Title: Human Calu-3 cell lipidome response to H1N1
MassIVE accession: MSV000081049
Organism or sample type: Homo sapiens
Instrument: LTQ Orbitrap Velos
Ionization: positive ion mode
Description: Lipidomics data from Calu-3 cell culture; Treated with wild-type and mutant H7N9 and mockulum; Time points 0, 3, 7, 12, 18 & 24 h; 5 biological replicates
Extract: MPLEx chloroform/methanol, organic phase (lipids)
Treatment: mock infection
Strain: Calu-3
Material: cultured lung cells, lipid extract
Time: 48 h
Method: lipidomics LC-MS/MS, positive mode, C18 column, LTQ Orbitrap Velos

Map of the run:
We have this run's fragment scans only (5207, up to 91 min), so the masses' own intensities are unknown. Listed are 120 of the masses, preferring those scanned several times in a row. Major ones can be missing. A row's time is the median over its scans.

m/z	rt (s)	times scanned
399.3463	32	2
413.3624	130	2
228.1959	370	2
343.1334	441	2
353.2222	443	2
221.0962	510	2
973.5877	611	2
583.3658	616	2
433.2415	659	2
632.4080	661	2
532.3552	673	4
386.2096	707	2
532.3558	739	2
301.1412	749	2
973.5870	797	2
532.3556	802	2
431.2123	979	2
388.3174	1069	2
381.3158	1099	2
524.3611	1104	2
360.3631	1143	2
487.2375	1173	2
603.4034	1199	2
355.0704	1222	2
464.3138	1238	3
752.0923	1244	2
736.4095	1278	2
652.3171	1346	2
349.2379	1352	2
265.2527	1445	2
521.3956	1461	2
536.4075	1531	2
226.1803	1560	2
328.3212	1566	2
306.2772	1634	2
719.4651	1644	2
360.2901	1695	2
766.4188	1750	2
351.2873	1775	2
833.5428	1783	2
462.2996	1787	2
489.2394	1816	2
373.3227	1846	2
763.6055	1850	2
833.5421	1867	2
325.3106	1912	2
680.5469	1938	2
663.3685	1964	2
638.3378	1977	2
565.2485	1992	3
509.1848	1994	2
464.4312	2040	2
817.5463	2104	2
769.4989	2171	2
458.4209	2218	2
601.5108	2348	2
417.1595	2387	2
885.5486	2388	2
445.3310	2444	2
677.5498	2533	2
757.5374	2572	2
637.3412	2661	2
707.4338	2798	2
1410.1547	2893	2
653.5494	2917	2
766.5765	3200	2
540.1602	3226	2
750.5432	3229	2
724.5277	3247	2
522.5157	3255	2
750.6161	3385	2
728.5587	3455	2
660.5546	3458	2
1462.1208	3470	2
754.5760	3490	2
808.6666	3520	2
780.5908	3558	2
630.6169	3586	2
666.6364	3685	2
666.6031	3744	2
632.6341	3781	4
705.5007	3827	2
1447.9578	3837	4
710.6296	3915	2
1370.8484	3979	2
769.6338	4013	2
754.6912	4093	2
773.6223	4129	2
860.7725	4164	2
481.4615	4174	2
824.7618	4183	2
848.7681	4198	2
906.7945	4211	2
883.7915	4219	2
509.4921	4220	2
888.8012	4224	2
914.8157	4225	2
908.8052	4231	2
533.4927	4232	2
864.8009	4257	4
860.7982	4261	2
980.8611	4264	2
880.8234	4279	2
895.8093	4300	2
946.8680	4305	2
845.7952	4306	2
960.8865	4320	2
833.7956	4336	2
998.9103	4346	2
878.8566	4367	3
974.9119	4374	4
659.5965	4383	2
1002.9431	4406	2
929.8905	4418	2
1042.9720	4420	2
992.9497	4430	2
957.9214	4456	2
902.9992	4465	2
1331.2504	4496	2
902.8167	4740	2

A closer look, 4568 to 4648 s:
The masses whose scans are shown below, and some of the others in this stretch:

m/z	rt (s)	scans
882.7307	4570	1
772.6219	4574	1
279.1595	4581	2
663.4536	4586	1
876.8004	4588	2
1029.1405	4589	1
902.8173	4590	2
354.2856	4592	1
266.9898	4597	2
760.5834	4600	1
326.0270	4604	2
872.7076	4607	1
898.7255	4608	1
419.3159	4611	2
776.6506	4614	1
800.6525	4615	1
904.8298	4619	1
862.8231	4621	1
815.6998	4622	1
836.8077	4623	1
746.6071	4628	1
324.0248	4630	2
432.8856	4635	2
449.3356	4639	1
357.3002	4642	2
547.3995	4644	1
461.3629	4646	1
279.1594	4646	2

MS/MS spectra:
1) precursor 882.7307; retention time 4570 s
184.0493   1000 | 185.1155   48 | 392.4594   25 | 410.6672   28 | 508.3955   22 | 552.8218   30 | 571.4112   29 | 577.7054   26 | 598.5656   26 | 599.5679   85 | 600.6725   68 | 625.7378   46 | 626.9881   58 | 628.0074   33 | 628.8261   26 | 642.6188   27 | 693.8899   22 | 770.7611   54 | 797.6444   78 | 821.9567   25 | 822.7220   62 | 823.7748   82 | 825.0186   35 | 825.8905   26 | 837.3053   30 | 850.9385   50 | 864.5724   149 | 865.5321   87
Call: Ion formula probably C52H101NO7P+. A better scan would help confirm this.

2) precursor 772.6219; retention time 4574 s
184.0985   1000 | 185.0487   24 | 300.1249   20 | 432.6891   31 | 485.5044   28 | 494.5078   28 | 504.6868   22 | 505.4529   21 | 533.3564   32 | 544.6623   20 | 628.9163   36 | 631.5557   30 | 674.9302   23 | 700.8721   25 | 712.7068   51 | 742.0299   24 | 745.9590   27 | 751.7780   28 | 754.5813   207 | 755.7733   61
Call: Ion formula probably C44H87NO7P+. A better scan would help confirm this.

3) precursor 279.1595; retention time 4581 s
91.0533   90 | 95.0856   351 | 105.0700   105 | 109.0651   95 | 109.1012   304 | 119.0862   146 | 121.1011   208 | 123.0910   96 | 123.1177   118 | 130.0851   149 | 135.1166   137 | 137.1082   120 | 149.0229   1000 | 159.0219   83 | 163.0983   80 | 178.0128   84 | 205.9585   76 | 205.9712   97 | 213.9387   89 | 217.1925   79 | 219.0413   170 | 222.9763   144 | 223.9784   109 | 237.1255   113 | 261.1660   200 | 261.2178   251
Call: Likely formula C16H22O4 ([M+H]+, ion C16H23O4+). Class: Benzene and substituted derivatives.
Ranked candidates for C16H22O4 [M+H]+:
Dibutyl phthalate, CCCCOC(=O)c1ccccc1C(=O)OCCCC, p=0.07
Diisobutyl phthalate, CC(C)COC(=O)c1ccccc1C(=O)OCC(C)C, p=0.04
none of these, p=0.89
Peaks:
149.0229 C8H5O3+
135.1166 C10H15+
123.1177 C9H15+
121.1011 C9H13+
119.0862 C9H11+
109.1012 C8H13+
109.0651 C7H9O+
105.0700 C8H9+
95.0856 C7H11+
91.0533 C7H7+

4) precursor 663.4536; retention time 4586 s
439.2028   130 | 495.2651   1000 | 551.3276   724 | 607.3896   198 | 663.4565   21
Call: [M+H]+ of C42H63O4P, probably Tris(2,4-di-tert-butylphenyl)phosphate, CC(C)(C)c1ccc(OP(=O)(Oc2ccc(C(C)(C)C)cc2C(C)(C)C)Oc2ccc(C(C)(C)C)cc2C(C)(C)C)c(C(C)(C)C)c1. Class: Organic phosphoric acids and derivatives.
Ranked candidates for C42H63O4P [M+H]+:
Tris(2,4-di-tert-butylphenyl)phosphate, CC(C)(C)c1ccc(OP(=O)(Oc2ccc(C(C)(C)C)cc2C(C)(C)C)Oc2ccc(C(C)(C)C)cc2C(C)(C)C)c(C(C)(C)C)c1, p=0.80
tris(3,5-ditert-butylphenyl) phosphate, CC(C)(C)c1cc(OP(=O)(Oc2cc(C(C)(C)C)cc(C(C)(C)C)c2)Oc2cc(C(C)(C)C)cc(C(C)(C)C)c2)cc(C(C)(C)C)c1, p=0.04
none of these, p=0.16
Peaks:
663.4565 C42H64O4P+ precursor
607.3896 C38H56O4P+ loss of C4H8
551.3276 C34H48O4P+
495.2651 C30H40O4P+
439.2028 C26H32O4P+

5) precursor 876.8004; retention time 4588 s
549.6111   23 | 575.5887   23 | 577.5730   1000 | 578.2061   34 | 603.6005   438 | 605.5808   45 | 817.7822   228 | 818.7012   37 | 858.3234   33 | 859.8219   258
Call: Ion formula C55H106NO6+; adduct and structure open. A better scan would help confirm this.

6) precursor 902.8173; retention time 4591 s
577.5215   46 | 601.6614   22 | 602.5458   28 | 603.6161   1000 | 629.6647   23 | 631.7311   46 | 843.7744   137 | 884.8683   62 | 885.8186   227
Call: Ion formula C57H108NO6+; adduct and structure open. A better scan would help confirm this.

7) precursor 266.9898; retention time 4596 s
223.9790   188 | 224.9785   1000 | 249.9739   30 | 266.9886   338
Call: Likely inorganic or metal-containing ion.

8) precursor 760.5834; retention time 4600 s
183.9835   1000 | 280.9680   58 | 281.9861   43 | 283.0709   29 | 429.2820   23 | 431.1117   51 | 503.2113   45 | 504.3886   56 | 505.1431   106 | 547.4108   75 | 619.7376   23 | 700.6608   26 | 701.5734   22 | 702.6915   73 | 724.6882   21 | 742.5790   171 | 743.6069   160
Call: Ion formula probably C42H83NO8P+. A better scan would help confirm this. Much of the strong signal is not assigned to this ion.

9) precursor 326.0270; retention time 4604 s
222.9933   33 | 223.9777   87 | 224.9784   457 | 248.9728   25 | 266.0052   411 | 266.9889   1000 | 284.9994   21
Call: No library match. Tentative formulas, best first: C12H12N3O4S2+, score 0.33. Precursor loses C2H4O2 to 266.0052.

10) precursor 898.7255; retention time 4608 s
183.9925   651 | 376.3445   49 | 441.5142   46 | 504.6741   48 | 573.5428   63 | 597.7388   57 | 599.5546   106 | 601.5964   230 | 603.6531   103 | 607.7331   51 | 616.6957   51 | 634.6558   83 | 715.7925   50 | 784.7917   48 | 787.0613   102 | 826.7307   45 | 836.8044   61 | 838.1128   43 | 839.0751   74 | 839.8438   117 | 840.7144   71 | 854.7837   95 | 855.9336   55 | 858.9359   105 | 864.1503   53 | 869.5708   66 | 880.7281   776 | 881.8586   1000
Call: Ion formula probably C52H101NO8P+. A better scan would help confirm this.

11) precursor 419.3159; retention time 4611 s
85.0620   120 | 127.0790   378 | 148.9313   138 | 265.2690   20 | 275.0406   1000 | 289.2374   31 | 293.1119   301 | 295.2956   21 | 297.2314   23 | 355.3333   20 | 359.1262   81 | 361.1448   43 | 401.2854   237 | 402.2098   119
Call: Ion formula C26H43O4+; adduct and structure open. A better scan would help confirm this. Much of the strong signal is not assigned to this ion.

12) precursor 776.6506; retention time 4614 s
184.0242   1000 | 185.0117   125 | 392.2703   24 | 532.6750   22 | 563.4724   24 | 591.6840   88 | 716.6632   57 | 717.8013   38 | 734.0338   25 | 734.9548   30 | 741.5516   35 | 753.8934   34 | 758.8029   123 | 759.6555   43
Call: Ion formula probably C44H91NO7P+. A better scan would help confirm this.

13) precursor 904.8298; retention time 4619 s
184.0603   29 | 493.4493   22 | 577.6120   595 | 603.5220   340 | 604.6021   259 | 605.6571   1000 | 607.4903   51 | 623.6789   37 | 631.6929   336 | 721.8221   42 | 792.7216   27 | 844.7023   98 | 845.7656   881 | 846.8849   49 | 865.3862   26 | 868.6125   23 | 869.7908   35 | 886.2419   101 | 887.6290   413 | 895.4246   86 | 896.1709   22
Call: Ion formula probably C57H110NO6+.

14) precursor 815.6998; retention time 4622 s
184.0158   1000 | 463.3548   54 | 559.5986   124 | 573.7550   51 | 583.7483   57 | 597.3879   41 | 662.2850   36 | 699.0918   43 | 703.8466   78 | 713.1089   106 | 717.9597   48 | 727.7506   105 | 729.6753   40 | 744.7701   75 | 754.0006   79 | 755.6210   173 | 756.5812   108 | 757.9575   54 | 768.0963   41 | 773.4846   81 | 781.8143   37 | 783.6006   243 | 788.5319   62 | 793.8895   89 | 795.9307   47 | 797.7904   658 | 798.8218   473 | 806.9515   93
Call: Ion formula probably C47H96N2O6P+.

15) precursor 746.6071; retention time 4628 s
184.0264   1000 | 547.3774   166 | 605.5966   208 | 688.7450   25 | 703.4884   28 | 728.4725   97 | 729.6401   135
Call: Ion formula probably C42H85NO7P+. A better scan would help confirm this. Much of the strong signal is not assigned to this ion.

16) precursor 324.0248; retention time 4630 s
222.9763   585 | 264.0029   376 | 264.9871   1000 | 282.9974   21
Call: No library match. Tentative formulas, best first: C8H16KNO8P+, score 0.43. Precursor loses C2H4O2 to 264.0029.

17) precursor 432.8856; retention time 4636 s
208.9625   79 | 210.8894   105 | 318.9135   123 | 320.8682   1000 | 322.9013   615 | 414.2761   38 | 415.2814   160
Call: Likely inorganic or metal-containing ion. A better scan would help confirm this.

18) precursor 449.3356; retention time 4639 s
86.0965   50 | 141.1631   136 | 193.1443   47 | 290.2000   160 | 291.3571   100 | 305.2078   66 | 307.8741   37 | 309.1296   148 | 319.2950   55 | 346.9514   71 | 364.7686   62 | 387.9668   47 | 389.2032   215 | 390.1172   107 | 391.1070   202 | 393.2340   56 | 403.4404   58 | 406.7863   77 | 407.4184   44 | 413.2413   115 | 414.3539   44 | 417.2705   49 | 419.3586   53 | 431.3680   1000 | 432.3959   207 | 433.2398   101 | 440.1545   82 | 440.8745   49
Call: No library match. No confident formula. Small ions: 141.1631 C10H21+, 86.0965 C5H12N+.

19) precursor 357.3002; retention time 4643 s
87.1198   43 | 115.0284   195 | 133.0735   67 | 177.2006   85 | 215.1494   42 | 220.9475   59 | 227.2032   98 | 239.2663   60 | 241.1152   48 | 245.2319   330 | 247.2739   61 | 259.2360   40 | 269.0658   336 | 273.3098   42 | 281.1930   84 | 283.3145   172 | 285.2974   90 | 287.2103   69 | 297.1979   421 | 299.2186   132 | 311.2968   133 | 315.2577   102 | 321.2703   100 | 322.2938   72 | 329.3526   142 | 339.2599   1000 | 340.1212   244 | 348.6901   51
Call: Ion formula probably C21H41O4+. A better scan would help confirm this. Much of the strong signal is not assigned to this ion.

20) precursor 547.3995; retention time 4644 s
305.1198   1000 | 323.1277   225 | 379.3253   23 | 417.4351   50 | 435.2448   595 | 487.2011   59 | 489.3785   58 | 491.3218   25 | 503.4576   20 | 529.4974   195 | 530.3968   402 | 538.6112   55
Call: Ion formula C33H55O6+; adduct and structure open. A better scan would help confirm this. Much of the strong signal is not assigned to this ion.

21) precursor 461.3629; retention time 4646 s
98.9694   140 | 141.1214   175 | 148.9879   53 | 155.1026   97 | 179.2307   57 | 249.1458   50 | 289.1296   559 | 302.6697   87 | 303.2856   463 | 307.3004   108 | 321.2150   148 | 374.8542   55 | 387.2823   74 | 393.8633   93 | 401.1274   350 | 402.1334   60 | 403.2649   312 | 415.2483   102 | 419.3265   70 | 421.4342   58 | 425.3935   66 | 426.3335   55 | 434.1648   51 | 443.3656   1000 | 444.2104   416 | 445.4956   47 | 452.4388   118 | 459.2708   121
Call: Ion formula probably C29H49O4+. A better scan would help confirm this.

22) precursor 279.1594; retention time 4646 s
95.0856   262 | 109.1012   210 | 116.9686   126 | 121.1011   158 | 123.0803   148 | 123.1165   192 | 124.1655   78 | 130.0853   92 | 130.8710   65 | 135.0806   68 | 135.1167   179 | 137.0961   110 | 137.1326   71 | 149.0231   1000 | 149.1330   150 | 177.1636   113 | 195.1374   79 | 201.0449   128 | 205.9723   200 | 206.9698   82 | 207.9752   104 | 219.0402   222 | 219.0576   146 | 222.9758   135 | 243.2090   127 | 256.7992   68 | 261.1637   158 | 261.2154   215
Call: Likely formula C16H22O4 ([M+H]+, ion C16H23O4+).
Ranked candidates for C16H22O4 [M+H]+:
Dibutyl phthalate, CCCCOC(=O)c1ccccc1C(=O)OCCCC, p=0.07
Octyl hydrogen phthalate, CCCCCCCCOC(=O)c1ccccc1C(=O)O, p=0.03
none of these, p=0.90
Peaks:
195.1374 C12H19O2+ loss of C4H4O2
177.1636 C13H21+
149.1330 C11H17+
149.0231 C8H5O3+
137.1326 C10H17+
137.0961 C9H13O+
135.1167 C10H15+
135.0806 C9H11O+
123.1165 C9H15+
123.0803 C8H11O+
121.1011 C9H13+
109.1012 C8H13+
95.0856 C7H11+

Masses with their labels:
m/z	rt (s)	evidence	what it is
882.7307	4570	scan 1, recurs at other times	tentatively C52H101NO7P+ (perhaps background, or a peak's tail)
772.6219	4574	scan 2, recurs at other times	tentatively C44H87NO7P+ (perhaps background, or a peak's tail)
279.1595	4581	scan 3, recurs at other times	probably C16H22O4 [M+H]+ (perhaps background, or a peak's tail)
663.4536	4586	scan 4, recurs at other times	likely Tris(2,4-di-tert-butylphenyl)phosphate, C42H63O4P [M+H]+, usually a lab contaminant (perhaps background, or a peak's tail)
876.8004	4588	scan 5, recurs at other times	probably C55H106NO6+ (perhaps background, or a peak's tail)
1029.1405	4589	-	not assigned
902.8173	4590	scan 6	probably C57H108NO6+
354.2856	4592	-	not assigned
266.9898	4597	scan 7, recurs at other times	probably an inorganic or metal-containing ion (perhaps background, or a peak's tail)
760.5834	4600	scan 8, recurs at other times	tentatively C42H83NO8P+ (the spectrum may be mixed) (perhaps background, or a peak's tail)
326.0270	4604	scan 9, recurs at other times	not assigned (perhaps background, or a peak's tail)
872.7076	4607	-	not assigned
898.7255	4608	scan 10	tentatively C52H101NO8P+
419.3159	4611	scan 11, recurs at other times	probably C26H43O4+ (the spectrum may be mixed) (perhaps background, or a peak's tail)
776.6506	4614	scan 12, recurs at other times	tentatively C44H91NO7P+ (perhaps background, or a peak's tail)
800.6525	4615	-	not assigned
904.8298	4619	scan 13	tentatively C57H110NO6+
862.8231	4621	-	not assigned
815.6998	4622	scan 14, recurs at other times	tentatively C47H96N2O6P+ (perhaps background, or a peak's tail)
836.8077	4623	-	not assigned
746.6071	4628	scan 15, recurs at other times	tentatively C42H85NO7P+ (the spectrum may be mixed) (perhaps background, or a peak's tail)
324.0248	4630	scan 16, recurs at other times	not assigned (perhaps background, or a peak's tail)
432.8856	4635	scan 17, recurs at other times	probably an inorganic or metal-containing ion (perhaps background, or a peak's tail)
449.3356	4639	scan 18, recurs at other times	not assigned (perhaps background, or a peak's tail)
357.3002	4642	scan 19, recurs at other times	tentatively C21H41O4+ (the spectrum may be mixed) (perhaps background, or a peak's tail)
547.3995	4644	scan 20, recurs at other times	probably C33H55O6+ (the spectrum may be mixed) (perhaps background, or a peak's tail)
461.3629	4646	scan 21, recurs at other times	tentatively C29H49O4+ (perhaps background, or a peak's tail)
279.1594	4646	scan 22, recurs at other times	probably C16H22O4 [M+H]+ (perhaps background, or a peak's tail)